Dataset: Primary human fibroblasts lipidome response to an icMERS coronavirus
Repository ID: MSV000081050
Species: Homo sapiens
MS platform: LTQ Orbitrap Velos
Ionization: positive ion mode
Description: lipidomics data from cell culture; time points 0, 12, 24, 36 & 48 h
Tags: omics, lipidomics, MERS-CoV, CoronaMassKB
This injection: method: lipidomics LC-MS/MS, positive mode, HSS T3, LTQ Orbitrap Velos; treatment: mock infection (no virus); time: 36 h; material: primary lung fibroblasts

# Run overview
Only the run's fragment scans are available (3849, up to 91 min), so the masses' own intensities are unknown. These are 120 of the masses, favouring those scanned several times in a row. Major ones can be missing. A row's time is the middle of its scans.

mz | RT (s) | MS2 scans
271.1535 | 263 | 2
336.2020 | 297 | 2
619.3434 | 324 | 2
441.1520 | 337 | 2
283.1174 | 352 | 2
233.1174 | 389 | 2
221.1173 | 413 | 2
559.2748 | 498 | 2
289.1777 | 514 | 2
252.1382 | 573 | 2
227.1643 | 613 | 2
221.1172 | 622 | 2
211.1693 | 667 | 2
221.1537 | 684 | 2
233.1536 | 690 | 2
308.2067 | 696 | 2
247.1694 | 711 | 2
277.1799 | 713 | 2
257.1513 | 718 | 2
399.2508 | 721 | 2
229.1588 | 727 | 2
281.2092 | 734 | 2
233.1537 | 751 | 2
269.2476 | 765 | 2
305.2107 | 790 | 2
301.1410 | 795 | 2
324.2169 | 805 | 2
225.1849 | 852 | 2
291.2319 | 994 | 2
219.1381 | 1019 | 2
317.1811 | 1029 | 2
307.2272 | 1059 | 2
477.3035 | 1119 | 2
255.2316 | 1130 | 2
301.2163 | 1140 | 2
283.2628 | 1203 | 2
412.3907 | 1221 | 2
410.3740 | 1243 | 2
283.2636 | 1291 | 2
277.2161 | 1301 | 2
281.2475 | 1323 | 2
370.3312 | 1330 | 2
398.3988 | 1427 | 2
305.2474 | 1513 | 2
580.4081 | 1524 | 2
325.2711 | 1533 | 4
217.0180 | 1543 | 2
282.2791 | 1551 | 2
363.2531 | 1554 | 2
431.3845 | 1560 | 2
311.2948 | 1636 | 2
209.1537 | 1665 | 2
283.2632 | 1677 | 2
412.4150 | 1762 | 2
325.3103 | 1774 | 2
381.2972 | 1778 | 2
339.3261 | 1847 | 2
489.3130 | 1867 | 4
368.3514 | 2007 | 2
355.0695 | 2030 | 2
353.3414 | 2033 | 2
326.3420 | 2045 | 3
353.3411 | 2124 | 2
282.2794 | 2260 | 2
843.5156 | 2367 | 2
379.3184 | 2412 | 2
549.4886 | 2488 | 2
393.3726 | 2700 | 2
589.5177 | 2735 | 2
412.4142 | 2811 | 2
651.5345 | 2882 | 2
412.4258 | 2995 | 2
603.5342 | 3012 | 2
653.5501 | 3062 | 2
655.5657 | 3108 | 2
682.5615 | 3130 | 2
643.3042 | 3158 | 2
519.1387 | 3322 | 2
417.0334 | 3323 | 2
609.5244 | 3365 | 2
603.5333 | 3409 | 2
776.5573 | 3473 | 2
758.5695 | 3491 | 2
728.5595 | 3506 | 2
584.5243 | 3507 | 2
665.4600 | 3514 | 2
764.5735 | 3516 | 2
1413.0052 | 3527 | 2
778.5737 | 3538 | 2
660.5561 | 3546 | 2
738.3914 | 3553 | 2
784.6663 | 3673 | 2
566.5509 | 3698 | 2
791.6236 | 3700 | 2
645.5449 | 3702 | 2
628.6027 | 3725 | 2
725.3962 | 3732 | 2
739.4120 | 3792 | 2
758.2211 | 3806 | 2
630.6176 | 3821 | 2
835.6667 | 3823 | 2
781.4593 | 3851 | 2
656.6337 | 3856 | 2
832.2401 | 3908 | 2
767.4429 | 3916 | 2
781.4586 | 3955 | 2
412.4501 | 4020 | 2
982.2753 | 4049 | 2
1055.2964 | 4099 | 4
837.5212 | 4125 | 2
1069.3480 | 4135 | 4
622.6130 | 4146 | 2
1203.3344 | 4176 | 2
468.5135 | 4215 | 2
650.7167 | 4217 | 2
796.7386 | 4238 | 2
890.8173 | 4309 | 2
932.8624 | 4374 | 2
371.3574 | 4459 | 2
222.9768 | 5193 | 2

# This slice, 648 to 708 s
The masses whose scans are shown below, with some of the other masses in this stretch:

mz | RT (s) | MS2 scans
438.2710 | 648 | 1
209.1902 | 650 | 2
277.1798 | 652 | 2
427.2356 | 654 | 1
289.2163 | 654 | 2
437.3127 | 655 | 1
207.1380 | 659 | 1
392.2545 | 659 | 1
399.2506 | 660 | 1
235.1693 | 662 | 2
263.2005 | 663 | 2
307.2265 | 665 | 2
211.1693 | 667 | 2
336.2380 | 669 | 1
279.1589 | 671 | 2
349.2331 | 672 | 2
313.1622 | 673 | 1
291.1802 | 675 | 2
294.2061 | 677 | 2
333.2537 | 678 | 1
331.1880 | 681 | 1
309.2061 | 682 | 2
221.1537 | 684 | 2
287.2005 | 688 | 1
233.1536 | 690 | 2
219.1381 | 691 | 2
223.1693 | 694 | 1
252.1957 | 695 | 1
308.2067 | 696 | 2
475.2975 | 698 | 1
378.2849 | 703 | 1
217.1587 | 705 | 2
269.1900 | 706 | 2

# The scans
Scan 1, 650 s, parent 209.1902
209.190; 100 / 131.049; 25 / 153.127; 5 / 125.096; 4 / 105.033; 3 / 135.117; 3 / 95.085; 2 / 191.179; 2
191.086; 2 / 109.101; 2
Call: Ion C14H25O+, likely [M+H]+ of C14H24O; structure open.

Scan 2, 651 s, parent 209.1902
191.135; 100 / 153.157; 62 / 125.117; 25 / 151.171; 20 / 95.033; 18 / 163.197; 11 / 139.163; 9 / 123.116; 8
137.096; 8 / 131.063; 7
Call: Ion formula C14H25O+; adduct and structure open. This scan alone may not settle the call. Much of the strong signal is not assigned to this ion.

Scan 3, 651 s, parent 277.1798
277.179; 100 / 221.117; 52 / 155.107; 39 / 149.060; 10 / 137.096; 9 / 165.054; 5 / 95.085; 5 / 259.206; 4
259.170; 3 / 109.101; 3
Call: Ion formula C17H25O3+; adduct and structure open.
Fragment ions: 277.179 = precursor; 259.170 = C17H23O2+ (H2O lost); 221.117 = C13H17O3+ (C4H8 lost); 165.054 = C9H9O3+; 155.107 = C9H15O2+; 149.060 = C9H9O2+; 137.096 = C9H13O+; 109.101 = C8H13+; 95.085 = C7H11+

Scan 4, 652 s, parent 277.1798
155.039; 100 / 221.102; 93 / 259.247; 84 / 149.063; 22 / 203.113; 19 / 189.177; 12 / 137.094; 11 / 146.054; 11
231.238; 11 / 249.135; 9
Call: Ion formula C17H25O3+; adduct and structure open. This scan alone may not settle the call. Much of the strong signal is not assigned to this ion.

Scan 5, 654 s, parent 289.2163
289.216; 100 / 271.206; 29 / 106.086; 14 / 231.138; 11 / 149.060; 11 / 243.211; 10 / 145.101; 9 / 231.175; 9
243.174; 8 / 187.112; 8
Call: Ion formula C19H29O2+; adduct and structure open.
Fragment ions: 289.216 = precursor; 271.206 = C19H27O+ (H2O lost); 243.211 = C18H27+ (CH2O2 lost); 243.174 = C17H23O+ (C2H6O lost); 231.175 = C16H23O+ (C3H6O lost); 231.138 = C15H19O2+ (C4H10 lost); 187.112 = C13H15O+; 149.060 = C9H9O2+; 145.101 = C11H13+

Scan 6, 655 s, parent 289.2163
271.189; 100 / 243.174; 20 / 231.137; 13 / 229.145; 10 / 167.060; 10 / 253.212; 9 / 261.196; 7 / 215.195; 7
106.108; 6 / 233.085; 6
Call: Ion formula probably C19H29O2+. Much of the strong signal is not assigned to this ion.

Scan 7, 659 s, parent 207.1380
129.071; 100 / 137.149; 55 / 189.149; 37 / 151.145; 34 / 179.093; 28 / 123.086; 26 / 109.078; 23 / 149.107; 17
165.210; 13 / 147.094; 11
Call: Ion formula C13H19O2+; adduct and structure open. This scan alone may not settle the call. Much of the strong signal is not assigned to this ion.

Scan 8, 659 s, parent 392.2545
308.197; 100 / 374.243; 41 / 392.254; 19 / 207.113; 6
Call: Ion formula C21H34N3O4+; adduct and structure open. Class: Benzene and substituted derivatives.
Fragment ions: 392.254 = precursor; 374.243 = C21H32N3O3+ (H2O lost); 308.197 = C16H26N3O3+ (C5H8O lost); 207.113 = C11H15N2O2+

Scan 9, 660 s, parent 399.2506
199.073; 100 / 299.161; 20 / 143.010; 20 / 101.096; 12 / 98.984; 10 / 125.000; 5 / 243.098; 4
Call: [M+H]+ of C18H39O7P. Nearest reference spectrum Tri(butoxyethyl)phosphate, CCCCOCCOP(=O)(OCCOCCCC)OCCOCCCC; the fit is partial, so an isomer is as likely.
Fragment ions: 299.161 = C12H28O6P+; 243.098 = C8H20O6P+; 199.073 = C6H16O5P+; 143.010 = C2H8O5P+; 125.000 = C2H6O4P+; 101.096 = C6H13O+; 98.984 = H4O4P+

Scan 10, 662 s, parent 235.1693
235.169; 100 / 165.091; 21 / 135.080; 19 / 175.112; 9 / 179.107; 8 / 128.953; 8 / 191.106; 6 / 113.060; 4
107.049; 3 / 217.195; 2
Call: Ion formula C15H23O2+; adduct and structure open.
Fragment ions: 235.169 = precursor; 191.106 = C12H15O2+ (C3H8 lost); 179.107 = C11H15O2+ (C4H8 lost); 175.112 = C12H15O+ (C3H8O lost); 165.091 = C10H13O2+ (C5H10 lost); 135.080 = C9H11O+; 113.060 = C6H9O2+; 107.049 = C7H7O+

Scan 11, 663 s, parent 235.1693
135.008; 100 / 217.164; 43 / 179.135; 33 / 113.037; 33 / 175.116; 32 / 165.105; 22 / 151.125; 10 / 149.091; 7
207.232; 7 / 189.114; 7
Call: Ion formula C15H23O2+; adduct and structure open. This scan alone may not settle the call. Much of the strong signal is not assigned to this ion.

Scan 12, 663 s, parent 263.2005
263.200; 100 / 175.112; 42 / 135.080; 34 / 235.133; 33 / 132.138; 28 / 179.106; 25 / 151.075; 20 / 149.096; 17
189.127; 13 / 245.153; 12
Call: Ion formula probably C17H27O2+.
Fragment ions: 263.200 = precursor; 189.127 = C13H17O+ (C4H10O lost); 179.106 = C11H15O2+ (C6H12 lost); 175.112 = C12H15O+ (C5H12O lost); 151.075 = C9H11O2+; 149.096 = C10H13O+; 135.080 = C9H11O+

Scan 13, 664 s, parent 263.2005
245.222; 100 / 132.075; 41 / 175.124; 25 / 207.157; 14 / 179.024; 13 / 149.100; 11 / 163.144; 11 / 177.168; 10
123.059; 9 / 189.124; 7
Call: Ion formula probably C17H27O2+. This scan alone may not settle the call. Much of the strong signal is not assigned to this ion.

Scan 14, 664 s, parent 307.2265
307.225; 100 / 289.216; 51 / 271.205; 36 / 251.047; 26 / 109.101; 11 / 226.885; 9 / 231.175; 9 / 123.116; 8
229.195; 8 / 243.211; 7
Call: Tentatively Oxandrolone, CC12COC(=O)CC1CCC1C2CCC2(C)C1CCC2(C)O (C19H30O3, [M+H]+).
Candidates for C19H30O3 [M+H]+, with the chance of each: Oxandrolone, CC12COC(=O)CC1CCC1C2CCC2(C)C1CCC2(C)O, p=63%; none of these, p=37%
Fragment ions: 307.225 = precursor; 289.216 = C19H29O2+ (H2O lost); 271.205 = C19H27O+ (2 H2O lost); 243.211 = C18H27+ (CH2O2 + H2O lost); 231.175 = C16H23O+ (C3H8O2 lost); 229.195 = C17H25+ (C2H6O3 lost); 123.116 = C9H15+; 109.101 = C8H13+

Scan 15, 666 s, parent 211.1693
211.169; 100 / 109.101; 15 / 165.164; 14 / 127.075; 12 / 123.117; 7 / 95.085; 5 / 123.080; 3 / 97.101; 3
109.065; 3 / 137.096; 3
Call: Ion C13H23O2+, likely [M+H]+ of C13H22O2; structure open.
Candidates for C13H22O2 [M+H]+, with the chance of each: 2-heptyl-3,4-dimethyl-2H-furan-5-one, CCCCCCCC1OC(=O)C(C)=C1C, p=17%; 5-methyl-3-(5-methylheptyl)furan-2(5H)-one, CCC(C)CCCCC1=CC(C)OC1=O, p=4%; 3-nonylideneoxolan-2-one, CCCCCCCCC=C1CCOC1=O, p=3%; none of these, p=76%
Fragment ions: 211.169 = precursor; 165.164 = C12H21+ (CH2O2 lost); 137.096 = C9H13O+ (C4H10O lost); 127.075 = C7H11O2+ (C6H12 lost); 123.117 = C9H15+ (C4H8O2 lost); 123.080 = C8H11O+ (C5H12O lost); 109.101 = C8H13+; 109.065 = C7H9O+; 97.101 = C7H13+; 95.085 = C7H11+

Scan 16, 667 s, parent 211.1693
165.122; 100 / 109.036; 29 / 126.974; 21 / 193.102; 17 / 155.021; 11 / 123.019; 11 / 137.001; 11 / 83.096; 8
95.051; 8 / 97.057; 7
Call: Ion formula C13H23O2+; adduct and structure open. This scan alone may not settle the call. Much of the strong signal is not assigned to this ion.

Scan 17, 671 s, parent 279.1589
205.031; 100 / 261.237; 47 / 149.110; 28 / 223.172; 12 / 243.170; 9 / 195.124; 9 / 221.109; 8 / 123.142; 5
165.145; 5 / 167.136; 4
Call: Ion formula C16H23O4+; adduct and structure open. This scan alone may not settle the call. Much of the strong signal is not assigned to this ion.

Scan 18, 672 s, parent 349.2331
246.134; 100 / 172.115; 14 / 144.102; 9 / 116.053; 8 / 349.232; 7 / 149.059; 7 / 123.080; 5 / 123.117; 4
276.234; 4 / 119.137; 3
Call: Tentative formulas, best first: C16H33N2O6+, score 0.37.

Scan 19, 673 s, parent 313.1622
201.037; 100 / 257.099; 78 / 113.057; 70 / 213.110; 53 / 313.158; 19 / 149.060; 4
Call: Ion C14H26NaO6+, likely [M+Na]+ of C14H26O6; structure open.
Candidates for C14H26O6 [M+Na]+, with the chance of each: CC(C)(C)OC(=O)OCCCCOC(=O)OC(C)(C)C (in silico), p=14%; none of these, p=86%
Fragment ions: 257.099 = C10H18NaO6+ (C4H8 lost); 213.110 = C9H18NaO4+; 201.037 = C6H10NaO6+; 113.057 = C4H10NaO2+

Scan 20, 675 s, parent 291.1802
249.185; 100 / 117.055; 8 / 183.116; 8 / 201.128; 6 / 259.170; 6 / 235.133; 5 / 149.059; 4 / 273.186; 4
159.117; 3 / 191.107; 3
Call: Elutes with scan 19, and together they fit one molecule, C14H26O6, as [M+Na]+ there and [M+H]+ here. So this ion is probably C14H27O6+.

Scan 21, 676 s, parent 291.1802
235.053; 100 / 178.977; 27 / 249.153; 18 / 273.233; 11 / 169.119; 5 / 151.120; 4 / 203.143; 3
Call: Comes out with scan 19, and the two masses fit one molecule, C14H26O6, as [M+Na]+ there and [M+H]+ here. So this ion is probably C14H27O6+.

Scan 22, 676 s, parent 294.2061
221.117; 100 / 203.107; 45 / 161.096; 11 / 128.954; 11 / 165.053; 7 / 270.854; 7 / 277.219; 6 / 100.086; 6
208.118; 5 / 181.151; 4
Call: Tentative formulas, best first: C17H28NO3+, score 0.16.

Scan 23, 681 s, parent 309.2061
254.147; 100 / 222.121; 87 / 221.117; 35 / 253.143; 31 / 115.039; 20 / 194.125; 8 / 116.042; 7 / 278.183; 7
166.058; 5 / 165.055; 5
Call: Ion formula C18H29O4+; adduct and structure open. This scan alone may not settle the call. Much of the strong signal is not assigned to this ion.

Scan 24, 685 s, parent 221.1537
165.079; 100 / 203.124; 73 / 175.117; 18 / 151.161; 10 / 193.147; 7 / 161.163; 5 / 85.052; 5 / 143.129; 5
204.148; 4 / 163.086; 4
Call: Ion formula C14H21O2+; adduct and structure open. This scan alone may not settle the call. Much of the strong signal is not assigned to this ion.

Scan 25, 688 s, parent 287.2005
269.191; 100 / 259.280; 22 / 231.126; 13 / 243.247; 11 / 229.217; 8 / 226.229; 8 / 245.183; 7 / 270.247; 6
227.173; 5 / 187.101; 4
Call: Ion formula C19H27O2+; adduct and structure open.
Candidates for C19H26O2 [M+H]+, with the chance of each: androst-5-ene-3,17-dione, CC12CCC3C(CC=C4CC(=O)CCC43C)C1CCC2=O, p=10%; 1 androstenedione, CC12CCC3C(CCC4CC(=O)C=CC43C)C1CCC2=O, p=4%; CCC12CCC3C4CCC(=O)C=C4CCC3C1CCC2=O, p=4%; none of these, p=82%
Fragment ions: 269.191 = C19H25O+ (H2O lost)

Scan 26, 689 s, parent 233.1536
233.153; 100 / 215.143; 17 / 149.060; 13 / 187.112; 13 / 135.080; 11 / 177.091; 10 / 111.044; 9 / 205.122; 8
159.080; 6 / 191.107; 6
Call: Ion C15H21O2+, likely [M+H]+ of C15H20O2; structure open.
Fragment ions: 233.153 = precursor; 215.143 = C15H19O+ (H2O lost); 205.122 = C13H17O2+ (C2H4 lost); 191.107 = C12H15O2+ (C3H6 lost); 187.112 = C13H15O+ (C2H6O lost); 177.091 = C11H13O2+ (C4H8 lost); 159.080 = C11H11O+ (C4H10O lost); 149.060 = C9H9O2+ (C6H12 lost); 135.080 = C9H11O+ (C6H10O lost); 111.044 = C6H7O2+

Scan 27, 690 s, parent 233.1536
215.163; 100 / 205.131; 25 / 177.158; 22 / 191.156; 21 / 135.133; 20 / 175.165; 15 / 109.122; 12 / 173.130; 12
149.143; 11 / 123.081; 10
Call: Ion formula C15H21O2+; adduct and structure open. This scan alone may not settle the call. Much of the strong signal is not assigned to this ion.

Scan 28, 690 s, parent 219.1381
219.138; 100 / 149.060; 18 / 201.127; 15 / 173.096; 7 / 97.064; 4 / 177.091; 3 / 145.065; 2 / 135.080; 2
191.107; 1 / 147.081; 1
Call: Ion formula C14H19O2+; adduct and structure open.
Fragment ions: 219.138 = precursor; 201.127 = C14H17O+ (H2O lost); 191.107 = C12H15O2+ (C2H4 lost); 177.091 = C11H13O2+ (C3H6 lost); 173.096 = C12H13O+ (C2H6O lost); 149.060 = C9H9O2+ (C5H10 lost); 147.081 = C10H11O+ (C4H8O lost); 145.065 = C10H9O+ (C4H10O lost); 135.080 = C9H11O+ (C5H8O lost); 97.064 = C6H9O+

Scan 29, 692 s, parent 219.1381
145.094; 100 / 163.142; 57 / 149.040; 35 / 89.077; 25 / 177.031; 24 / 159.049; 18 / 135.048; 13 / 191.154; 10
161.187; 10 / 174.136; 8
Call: Ion formula C14H19O2+; adduct and structure open. This scan alone may not settle the call. Much of the strong signal is not assigned to this ion.

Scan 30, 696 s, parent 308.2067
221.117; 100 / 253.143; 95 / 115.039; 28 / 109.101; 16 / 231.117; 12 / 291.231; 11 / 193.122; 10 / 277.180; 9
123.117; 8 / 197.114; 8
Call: Ion formula probably C14H30NO6+. Another ion of the same compound would help confirm this. Much of the strong signal is not assigned to this ion.

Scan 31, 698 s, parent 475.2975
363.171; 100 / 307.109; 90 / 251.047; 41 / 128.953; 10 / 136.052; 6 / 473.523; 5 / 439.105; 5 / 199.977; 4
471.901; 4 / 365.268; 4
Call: Ion C28H44O4P+, likely [M+H]+ of C28H43O4P; structure open. Class: Organic phosphoric acids and derivatives.
Candidates for C28H43O4P [M+H]+, with the chance of each: bis(2,4-ditert-butylphenyl) hydrogen phosphate, CC(C)(C)c1ccc(OP(=O)(O)Oc2ccc(C(C)(C)C)cc2C(C)(C)C)c(C(C)(C)C)c1, p=35%; none of these, p=65%
Fragment ions: 363.171 = C20H28O4P+; 307.109 = C16H20O4P+; 251.047 = C12H12O4P+

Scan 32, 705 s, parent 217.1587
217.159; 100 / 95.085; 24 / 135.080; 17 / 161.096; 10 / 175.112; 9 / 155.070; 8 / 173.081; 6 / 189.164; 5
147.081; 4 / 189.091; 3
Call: Ion formula C15H21O+; adduct and structure open.
Fragment ions: 217.159 = precursor; 189.164 = C14H21+ (CO lost); 175.112 = C12H15O+ (C3H6 lost); 161.096 = C11H13O+ (C4H8 lost); 147.081 = C10H11O+ (C5H10 lost); 135.080 = C9H11O+ (C6H10 lost); 95.085 = C7H11+

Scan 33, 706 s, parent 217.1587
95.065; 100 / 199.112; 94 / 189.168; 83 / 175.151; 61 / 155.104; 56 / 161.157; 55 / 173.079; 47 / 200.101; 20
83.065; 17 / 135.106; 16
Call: Ion formula C15H21O+; adduct and structure open. This scan alone may not settle the call. Much of the strong signal is not assigned to this ion.

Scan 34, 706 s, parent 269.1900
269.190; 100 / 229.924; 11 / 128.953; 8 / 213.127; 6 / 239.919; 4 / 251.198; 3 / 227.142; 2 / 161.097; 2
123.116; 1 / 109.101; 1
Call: Ion formula probably C19H25O+. The call may need more than this one scan.

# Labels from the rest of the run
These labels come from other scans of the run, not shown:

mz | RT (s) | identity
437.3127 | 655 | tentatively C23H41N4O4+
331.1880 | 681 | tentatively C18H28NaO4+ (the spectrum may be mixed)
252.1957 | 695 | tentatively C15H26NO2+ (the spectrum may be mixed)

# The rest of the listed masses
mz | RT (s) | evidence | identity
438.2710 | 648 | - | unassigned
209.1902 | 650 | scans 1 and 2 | probably C14H24O [M+H]+
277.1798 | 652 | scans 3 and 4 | C17H25O3+
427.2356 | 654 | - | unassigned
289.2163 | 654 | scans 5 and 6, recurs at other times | C19H29O2+ (perhaps background, or a peak's tail)
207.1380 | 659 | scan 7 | probably C13H19O2+ (the spectrum may be mixed)
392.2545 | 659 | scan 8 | C21H34N3O4+
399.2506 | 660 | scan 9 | tentatively Tri(butoxyethyl)phosphate or an isomer, C18H39O7P [M+H]+, usually a lab contaminant
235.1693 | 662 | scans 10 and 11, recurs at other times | C15H23O2+ (perhaps background, or a peak's tail)
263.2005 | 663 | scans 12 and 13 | tentatively C17H27O2+
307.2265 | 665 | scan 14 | tentatively Oxandrolone, C19H30O3 [M+H]+
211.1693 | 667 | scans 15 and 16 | probably C13H22O2 [M+H]+
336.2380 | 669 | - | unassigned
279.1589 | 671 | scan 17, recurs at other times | probably C16H23O4+ (the spectrum may be mixed) (perhaps background, or a peak's tail)
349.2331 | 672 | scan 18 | unassigned
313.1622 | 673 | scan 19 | probably C14H26O6 [M+Na]+
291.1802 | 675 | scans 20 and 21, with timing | probably [M+H]+ of the molecule that gives 313.1622 (C14H26O6)
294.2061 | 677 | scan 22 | unassigned
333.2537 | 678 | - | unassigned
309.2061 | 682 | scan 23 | probably C18H29O4+ (the spectrum may be mixed)
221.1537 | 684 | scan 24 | probably C14H21O2+ (the spectrum may be mixed)
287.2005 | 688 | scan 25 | C19H27O2+
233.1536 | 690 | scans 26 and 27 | probably C15H20O2 [M+H]+
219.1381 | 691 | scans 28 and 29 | C14H19O2+
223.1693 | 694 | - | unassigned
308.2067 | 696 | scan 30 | tentatively C14H30NO6+ (the spectrum may be mixed)
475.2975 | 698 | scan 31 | probably C28H43O4P [M+H]+
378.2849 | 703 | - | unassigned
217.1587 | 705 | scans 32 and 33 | C15H21O+
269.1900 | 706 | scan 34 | tentatively C19H25O+

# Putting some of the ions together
- At 673 s, 2 masses probably come from one molecule, C14H26O6: 313.1622 [M+Na]+ and 291.1802 [M+H]+.